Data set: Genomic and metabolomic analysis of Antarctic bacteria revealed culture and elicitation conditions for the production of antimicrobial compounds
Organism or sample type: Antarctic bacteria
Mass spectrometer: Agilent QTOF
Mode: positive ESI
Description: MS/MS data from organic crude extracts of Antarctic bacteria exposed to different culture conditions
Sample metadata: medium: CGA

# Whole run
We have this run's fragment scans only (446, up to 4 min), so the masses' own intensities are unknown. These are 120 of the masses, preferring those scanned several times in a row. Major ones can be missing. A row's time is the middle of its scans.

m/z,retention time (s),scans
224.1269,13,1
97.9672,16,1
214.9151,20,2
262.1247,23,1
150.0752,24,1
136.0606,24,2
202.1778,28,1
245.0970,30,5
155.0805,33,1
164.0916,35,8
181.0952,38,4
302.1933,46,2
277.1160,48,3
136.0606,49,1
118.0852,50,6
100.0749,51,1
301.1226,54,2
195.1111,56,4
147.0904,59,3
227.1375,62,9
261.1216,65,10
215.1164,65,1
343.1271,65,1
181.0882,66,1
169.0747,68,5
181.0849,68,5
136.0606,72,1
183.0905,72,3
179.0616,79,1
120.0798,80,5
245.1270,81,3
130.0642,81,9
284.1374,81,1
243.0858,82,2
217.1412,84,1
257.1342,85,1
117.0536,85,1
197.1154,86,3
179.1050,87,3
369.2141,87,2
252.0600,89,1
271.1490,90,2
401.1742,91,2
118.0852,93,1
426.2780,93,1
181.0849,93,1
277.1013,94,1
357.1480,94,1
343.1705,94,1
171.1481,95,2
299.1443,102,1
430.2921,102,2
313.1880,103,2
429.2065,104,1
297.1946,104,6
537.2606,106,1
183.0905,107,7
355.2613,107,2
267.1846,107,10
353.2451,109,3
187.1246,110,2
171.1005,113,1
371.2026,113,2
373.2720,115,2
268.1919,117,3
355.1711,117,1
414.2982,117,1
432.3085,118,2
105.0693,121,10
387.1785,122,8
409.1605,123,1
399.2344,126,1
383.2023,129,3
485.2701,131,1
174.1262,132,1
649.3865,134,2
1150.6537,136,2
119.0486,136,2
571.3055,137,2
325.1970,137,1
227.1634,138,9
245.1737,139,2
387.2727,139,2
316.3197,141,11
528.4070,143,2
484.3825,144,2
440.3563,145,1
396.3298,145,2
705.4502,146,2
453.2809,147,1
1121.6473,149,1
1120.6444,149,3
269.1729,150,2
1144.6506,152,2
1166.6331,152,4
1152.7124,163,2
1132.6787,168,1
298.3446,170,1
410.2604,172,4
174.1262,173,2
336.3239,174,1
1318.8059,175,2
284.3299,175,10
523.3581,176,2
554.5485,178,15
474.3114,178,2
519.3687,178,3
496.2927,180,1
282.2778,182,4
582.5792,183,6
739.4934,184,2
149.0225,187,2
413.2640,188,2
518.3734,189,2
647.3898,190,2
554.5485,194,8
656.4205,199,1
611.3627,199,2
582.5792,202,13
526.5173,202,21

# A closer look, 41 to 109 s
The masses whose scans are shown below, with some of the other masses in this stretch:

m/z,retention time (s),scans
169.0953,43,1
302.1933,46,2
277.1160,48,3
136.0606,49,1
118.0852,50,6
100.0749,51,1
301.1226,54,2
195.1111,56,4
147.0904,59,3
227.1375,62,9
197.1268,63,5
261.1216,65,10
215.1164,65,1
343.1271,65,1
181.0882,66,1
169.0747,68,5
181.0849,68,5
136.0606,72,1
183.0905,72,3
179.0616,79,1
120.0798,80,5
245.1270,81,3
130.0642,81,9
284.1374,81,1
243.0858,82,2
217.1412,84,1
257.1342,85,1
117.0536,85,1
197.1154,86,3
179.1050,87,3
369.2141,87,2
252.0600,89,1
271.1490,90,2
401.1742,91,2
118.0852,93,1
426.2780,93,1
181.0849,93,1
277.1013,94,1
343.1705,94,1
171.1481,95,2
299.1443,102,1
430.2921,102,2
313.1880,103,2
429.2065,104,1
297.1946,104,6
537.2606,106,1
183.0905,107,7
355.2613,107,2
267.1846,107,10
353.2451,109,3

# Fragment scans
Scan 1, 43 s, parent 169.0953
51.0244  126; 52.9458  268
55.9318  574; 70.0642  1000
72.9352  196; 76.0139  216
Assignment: Ion formula C8H13N2O2+; adduct and structure open. This scan alone may not settle the call. Some main peaks are unassigned, so the spectrum may be mixed.

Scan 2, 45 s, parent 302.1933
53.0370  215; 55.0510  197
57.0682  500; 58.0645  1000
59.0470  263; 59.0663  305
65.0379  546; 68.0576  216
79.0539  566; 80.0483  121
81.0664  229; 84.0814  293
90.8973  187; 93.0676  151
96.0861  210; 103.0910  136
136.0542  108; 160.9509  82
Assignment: Ion C15H28NO5+, likely [M+H]+ of C15H27NO5; structure open. This scan alone may not settle the call. (p = 0.75).
Chance of each structure for C15H27NO5 [M+H]+:
  CC1(C)CC(OC(=O)CCC(=O)O)CC(C)(C)N1CCO: 8%
  CC1(C)CC(O)CC(C)(C)N1CCOC(=O)CCC(=O)O: 3%
  none of these: 89%
Peak formulas, by exact mass:
  m/z 53.0370 C4H5+
  m/z 57.0682 C4H9+
  m/z 58.0645 C3H8N+
  m/z 65.0379 C5H5+
  m/z 79.0539 C6H7+
  m/z 80.0483 C5H6N+
  m/z 84.0814 C5H10N+

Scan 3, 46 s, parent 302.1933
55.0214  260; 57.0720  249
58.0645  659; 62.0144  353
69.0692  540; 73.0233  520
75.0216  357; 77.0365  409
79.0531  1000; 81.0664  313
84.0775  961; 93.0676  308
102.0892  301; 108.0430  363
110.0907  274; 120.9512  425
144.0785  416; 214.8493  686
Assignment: Ion formula probably C15H28NO5+. This scan alone may not settle the call.

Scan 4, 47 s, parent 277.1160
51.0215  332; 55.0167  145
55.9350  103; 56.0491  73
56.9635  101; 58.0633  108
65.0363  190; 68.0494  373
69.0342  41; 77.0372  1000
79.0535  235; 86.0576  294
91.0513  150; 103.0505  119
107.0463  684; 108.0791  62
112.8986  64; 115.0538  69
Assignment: Tentatively cyclo(3-Hydroxy-Pro-Tyr), O=C1NC(Cc2ccc(O)cc2)C(=O)N2CC(O)CC12 or a related isomer (C14H16N2O4, [M+H]+). (p = 0.61).
Peak formulas, by exact mass:
  m/z 51.0215 C4H3+
  m/z 55.0167 C3H3O+
  m/z 56.0491 C3H6N+
  m/z 58.0633 C3H8N+
  m/z 68.0494 C4H6N+
  m/z 69.0342 C4H5O+
  m/z 77.0372 C6H5+
  m/z 79.0535 C6H7+
  m/z 91.0513 C2H7N2O2+
  m/z 103.0505 C3H7N2O2+
  m/z 107.0463 C2H7N2O3+
  m/z 108.0791 C7H10N+
  m/z 115.0538 C9H7+

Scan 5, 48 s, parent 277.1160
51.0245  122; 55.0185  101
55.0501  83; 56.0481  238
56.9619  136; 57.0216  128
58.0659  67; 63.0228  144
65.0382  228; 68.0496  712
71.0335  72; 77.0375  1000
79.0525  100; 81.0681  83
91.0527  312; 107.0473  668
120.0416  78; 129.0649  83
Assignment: Tentatively cyclo(3-Hydroxy-Pro-Tyr), O=C1NC(Cc2ccc(O)cc2)C(=O)N2CC(O)CC12 or a related isomer (C14H16N2O4, [M+H]+). (p = 0.61).
Peak formulas, by exact mass:
  m/z 55.0185 C3H3O+
  m/z 56.0481 C3H6N+
  m/z 58.0659 C3H8N+
  m/z 63.0228 C5H3+
  m/z 65.0382 C5H5+
  m/z 68.0496 C4H6N+
  m/z 77.0375 C6H5+
  m/z 79.0525 C6H7+
  m/z 81.0681 C6H9+
  m/z 91.0527 C7H7+
  m/z 107.0473 C7H7O+
  m/z 129.0649 C5H9N2O2+

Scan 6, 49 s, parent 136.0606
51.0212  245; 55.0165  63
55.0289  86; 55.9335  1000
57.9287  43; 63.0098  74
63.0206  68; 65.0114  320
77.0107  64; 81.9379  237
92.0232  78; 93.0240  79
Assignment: Ion formula probably C5H6N5+. Some main peaks are unassigned, so the spectrum may be mixed.

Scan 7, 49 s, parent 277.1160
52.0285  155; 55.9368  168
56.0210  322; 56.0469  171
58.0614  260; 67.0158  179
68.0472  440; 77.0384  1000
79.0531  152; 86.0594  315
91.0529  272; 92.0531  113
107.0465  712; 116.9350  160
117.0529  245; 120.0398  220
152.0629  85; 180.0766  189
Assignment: Ion formula C14H17N2O4+; adduct and structure open. This scan alone may not settle the call.

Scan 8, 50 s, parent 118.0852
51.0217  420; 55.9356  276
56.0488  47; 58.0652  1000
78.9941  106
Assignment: Ion formula probably C5H12NO2+. (p = 0.86).
Peak formulas, by exact mass:
  m/z 51.0217 C4H3+
  m/z 56.0488 C3H6N+ loss of C2H6O2
  m/z 58.0652 C3H8N+ loss of C2H4O2

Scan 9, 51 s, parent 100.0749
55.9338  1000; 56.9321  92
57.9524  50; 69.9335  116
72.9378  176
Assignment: Ion formula probably C5H10NO+. Some main peaks are unassigned, so the spectrum may be mixed.

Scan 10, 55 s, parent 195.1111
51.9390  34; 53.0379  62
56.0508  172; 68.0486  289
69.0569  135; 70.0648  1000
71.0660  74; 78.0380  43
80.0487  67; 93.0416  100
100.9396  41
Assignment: Likely O=C1C2CCCN2C(=O)C2CCCN12 or a close isomer (C10H14N2O2, [M+H]+). (p = 0.72).
Peak formulas, by exact mass:
  m/z 53.0379 C4H5+
  m/z 56.0508 C3H6N+
  m/z 68.0486 C4H6N+
  m/z 70.0648 C4H8N+
  m/z 80.0487 C5H6N+

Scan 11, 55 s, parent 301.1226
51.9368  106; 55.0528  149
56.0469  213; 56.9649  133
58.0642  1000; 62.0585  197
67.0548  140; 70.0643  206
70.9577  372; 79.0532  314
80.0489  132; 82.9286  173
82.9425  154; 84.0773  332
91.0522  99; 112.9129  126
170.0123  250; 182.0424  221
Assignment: By mass alone: 70.0643 C4H8N+, 67.0548 C5H7+, 62.0585 C2H8NO+, 58.0642 C3H8N+, 55.0528 C4H7+. Commonly read as 70.0643 (proline immonium), though other structures fit. No formula scored well. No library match.

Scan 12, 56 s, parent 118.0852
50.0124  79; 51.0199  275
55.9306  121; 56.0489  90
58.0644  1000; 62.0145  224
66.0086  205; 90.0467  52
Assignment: Ion formula C5H12NO2+; adduct and structure open. This scan alone may not settle the call. (p = 0.97).
Peak formulas, by exact mass:
  m/z 56.0489 C3H6N+ loss of C2H6O2
  m/z 58.0644 C3H8N+ loss of C2H4O2

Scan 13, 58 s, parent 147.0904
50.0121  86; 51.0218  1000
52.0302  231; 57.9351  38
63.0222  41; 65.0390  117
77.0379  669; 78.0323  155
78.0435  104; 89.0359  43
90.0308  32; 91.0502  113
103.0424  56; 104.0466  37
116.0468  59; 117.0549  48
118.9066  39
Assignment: [M+H]+ of C9H10N2, probably Dimethylbenzimidazole, Cc1cc2nc[nH]c2cc1C. (p = 0.72).
Chance of each structure for C9H10N2 [M+H]+:
  Dimethylbenzimidazole, Cc1cc2nc[nH]c2cc1C: 72%
  none of these: 28%
Peak formulas, by exact mass:
  m/z 51.0218 C4H3+ loss of C5H8N2
  m/z 63.0222 C5H3+ loss of C4H8N2
  m/z 65.0390 C5H5+ loss of C4H6N2
  m/z 77.0379 C6H5+ phenyl
  m/z 78.0323 C5H4N+ loss of C4H7N

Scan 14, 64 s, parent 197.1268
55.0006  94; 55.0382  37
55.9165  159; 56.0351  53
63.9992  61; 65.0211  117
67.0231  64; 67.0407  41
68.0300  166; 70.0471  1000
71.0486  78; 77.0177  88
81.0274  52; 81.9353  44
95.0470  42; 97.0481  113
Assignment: Ion formula probably C10H17N2O2+. This scan alone may not settle the call. Some main peaks are unassigned, so the spectrum may be mixed.

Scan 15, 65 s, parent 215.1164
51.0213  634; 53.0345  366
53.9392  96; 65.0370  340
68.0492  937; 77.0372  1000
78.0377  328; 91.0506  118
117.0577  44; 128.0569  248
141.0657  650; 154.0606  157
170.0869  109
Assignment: Ion C13H15N2O+, likely [M+H]+ of C13H14N2O; structure open. This scan alone may not settle the call. (p = 0.71).
Peak formulas, by exact mass:
  m/z 51.0213 C4H3+
  m/z 65.0370 C5H5+
  m/z 68.0492 C4H6N+
  m/z 77.0372 C6H5+

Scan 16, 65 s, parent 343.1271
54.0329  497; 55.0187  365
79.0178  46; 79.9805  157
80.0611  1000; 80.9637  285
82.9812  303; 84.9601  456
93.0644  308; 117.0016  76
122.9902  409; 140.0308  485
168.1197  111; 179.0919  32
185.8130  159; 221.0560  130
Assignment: Ion formula probably C16H20N2NaO5+. This ion alone may not settle the call. (p = 0.54).
Peak formulas, by exact mass:
  m/z 54.0329 C3H4N+
  m/z 55.0187 C3H3O+
  m/z 79.0178 C5H3O+
  m/z 93.0644 C2H9N2O2+
  m/z 140.0308 C4H7NNaO3+

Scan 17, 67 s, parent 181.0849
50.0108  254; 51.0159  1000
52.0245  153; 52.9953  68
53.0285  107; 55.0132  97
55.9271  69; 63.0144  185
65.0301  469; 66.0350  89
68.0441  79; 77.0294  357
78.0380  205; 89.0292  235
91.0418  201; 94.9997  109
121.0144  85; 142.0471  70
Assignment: Ion formula probably C10H13O3+. Some main peaks are unassigned, so the spectrum may be mixed.

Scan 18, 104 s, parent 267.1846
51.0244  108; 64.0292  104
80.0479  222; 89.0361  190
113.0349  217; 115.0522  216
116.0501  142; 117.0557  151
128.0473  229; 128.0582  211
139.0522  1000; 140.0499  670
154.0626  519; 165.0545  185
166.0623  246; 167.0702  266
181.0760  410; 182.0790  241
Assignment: Likely calcium adduct ion: CaC14H29NO+. (p = 0.55)

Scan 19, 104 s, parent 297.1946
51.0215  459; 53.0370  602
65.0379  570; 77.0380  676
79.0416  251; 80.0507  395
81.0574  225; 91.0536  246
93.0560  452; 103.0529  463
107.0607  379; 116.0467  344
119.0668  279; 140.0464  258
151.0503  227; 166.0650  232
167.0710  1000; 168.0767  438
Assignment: Ion formula probably C19H25N2O+. (p = 0.69).
Chance of each structure for C19H24N2O [M+H]+:
  Cinchotine, CCC1CN2CCC1CC2C(O)c1ccnc2ccccc12: 24%
  2-(2,2-diphenylhydrazinyl)-1-methylcyclohexan-1-ol, CC1(O)CCCCC1NN(c1ccccc1)c1ccccc1: 4%
  none of these: 72%
Peak formulas, by exact mass:
  m/z 51.0215 C4H3+
  m/z 53.0370 C4H5+
  m/z 65.0379 C5H5+
  m/z 77.0380 C6H5+
  m/z 80.0507 C5H6N+
  m/z 91.0536 C7H7+
  m/z 103.0529 C8H7+
  m/z 107.0607 C6H7N2+
  m/z 166.0650 C12H8N+

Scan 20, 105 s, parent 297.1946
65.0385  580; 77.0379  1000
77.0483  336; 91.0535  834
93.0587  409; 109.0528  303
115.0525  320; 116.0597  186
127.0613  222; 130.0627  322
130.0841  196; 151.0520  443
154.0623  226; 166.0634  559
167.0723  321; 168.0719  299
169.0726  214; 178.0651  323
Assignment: Ion formula probably C19H25N2O+. This scan alone may not settle the call. Some main peaks are unassigned, so the spectrum may be mixed.

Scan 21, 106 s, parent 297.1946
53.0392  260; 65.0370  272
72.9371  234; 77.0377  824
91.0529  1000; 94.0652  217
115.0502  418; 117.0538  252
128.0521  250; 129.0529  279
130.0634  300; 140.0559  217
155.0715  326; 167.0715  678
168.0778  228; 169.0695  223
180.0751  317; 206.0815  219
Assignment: Ion formula probably C19H25N2O+. (p = 0.60).
Peak formulas, by exact mass:
  m/z 53.0392 C4H5+
  m/z 65.0370 C5H5+
  m/z 77.0377 C6H5+
  m/z 91.0529 C7H7+
  m/z 94.0652 C6H8N+
  m/z 130.0634 C9H8N+

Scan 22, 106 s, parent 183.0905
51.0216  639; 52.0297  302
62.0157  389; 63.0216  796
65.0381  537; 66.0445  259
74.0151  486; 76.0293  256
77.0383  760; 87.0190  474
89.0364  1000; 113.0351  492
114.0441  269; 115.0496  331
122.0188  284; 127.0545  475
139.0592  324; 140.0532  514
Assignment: Ion C12H11N2+, likely [M+H]+ of C12H10N2; structure open. This scan alone may not settle the call. (p = 0.92).
Chance of each structure for C12H10N2 [M+H]+:
  5,10-dihydrophenazine, c1ccc2c(c1)Nc1ccccc1N2: 7%
  9H-carbazol-3-amine, Nc1ccc2[nH]c3ccccc3c2c1: 5%
  none of these: 88%
Peak formulas, by exact mass:
  m/z 51.0216 C4H3+
  m/z 63.0216 C5H3+
  m/z 65.0381 C5H5+
  m/z 77.0383 C6H5+
  m/z 127.0545 C10H7+ loss of C2H4N2

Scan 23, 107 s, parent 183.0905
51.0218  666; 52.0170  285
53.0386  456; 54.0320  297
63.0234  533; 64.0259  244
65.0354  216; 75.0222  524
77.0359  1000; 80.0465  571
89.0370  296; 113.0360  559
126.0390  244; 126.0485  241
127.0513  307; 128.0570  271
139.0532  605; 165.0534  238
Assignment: Ion formula C12H11N2+; adduct and structure open. This scan alone may not settle the call. Some main peaks are unassigned, so the spectrum may be mixed.

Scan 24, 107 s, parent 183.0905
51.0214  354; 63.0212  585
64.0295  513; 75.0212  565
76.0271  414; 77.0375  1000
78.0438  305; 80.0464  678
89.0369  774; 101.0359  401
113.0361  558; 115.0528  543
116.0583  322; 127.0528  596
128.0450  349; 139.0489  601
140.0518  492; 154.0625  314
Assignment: Ion C12H11N2+, likely [M+H]+ of C12H10N2; structure open. This scan alone may not settle the call. (p = 0.92).
Chance of each structure for C12H10N2 [M+H]+:
  5,10-dihydrophenazine, c1ccc2c(c1)Nc1ccccc1N2: 20%
  none of these: 80%
Peak formulas, by exact mass:
  m/z 51.0214 C4H3+
  m/z 63.0212 C5H3+
  m/z 77.0375 C6H5+
  m/z 89.0369 C7H5+ loss of C5H6N2
  m/z 115.0528 C9H7+ loss of C3H4N2
  m/z 127.0528 C10H7+ loss of C2H4N2

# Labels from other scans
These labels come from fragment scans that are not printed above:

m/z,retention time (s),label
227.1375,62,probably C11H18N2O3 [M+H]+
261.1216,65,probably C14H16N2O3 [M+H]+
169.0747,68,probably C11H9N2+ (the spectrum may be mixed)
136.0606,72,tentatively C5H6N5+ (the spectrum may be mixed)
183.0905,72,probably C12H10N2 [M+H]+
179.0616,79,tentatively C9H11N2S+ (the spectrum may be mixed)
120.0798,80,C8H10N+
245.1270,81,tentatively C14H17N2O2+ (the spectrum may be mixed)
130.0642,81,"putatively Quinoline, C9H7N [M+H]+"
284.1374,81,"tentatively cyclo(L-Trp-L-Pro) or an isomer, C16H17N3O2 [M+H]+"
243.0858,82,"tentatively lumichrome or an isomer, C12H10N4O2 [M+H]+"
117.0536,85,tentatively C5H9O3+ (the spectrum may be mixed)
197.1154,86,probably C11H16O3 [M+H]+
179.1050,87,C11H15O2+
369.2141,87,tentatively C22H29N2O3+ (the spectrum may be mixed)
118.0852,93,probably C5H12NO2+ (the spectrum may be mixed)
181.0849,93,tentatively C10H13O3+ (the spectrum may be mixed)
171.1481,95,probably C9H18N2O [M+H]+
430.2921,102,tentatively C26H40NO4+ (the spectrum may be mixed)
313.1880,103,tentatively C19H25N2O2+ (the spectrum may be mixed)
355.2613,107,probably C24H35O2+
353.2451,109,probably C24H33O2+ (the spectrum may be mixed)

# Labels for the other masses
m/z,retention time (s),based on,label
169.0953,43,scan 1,probably C8H13N2O2+ (the spectrum may be mixed)
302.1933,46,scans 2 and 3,probably C15H27NO5 [M+H]+
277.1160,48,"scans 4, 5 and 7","tentatively cyclo(3-Hydroxy-Pro-Tyr) or an isomer, C14H16N2O4 [M+H]+"
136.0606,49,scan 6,tentatively C5H6N5+ (the spectrum may be mixed)
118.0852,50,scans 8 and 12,tentatively C5H12NO2+
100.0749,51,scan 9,tentatively C5H10NO+ (the spectrum may be mixed)
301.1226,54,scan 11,no label
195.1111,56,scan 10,"likely O=C1C2CCCN2C(=O)C2CCCN12 or an isomer, C10H14N2O2 [M+H]+"
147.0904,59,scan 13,"likely Dimethylbenzimidazole, C9H10N2 [M+H]+"
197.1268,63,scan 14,tentatively C10H17N2O2+ (the spectrum may be mixed)
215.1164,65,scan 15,probably C13H14N2O [M+H]+
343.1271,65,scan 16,tentatively C16H20N2NaO5+
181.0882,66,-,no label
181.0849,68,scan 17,tentatively C10H13O3+ (the spectrum may be mixed)
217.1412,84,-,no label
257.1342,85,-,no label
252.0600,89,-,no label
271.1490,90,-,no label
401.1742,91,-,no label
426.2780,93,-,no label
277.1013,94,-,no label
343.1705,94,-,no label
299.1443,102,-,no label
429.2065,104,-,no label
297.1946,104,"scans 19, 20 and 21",tentatively C19H25N2O+
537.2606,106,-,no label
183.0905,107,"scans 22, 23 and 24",probably C12H10N2 [M+H]+
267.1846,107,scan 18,probably a calcium adduct ion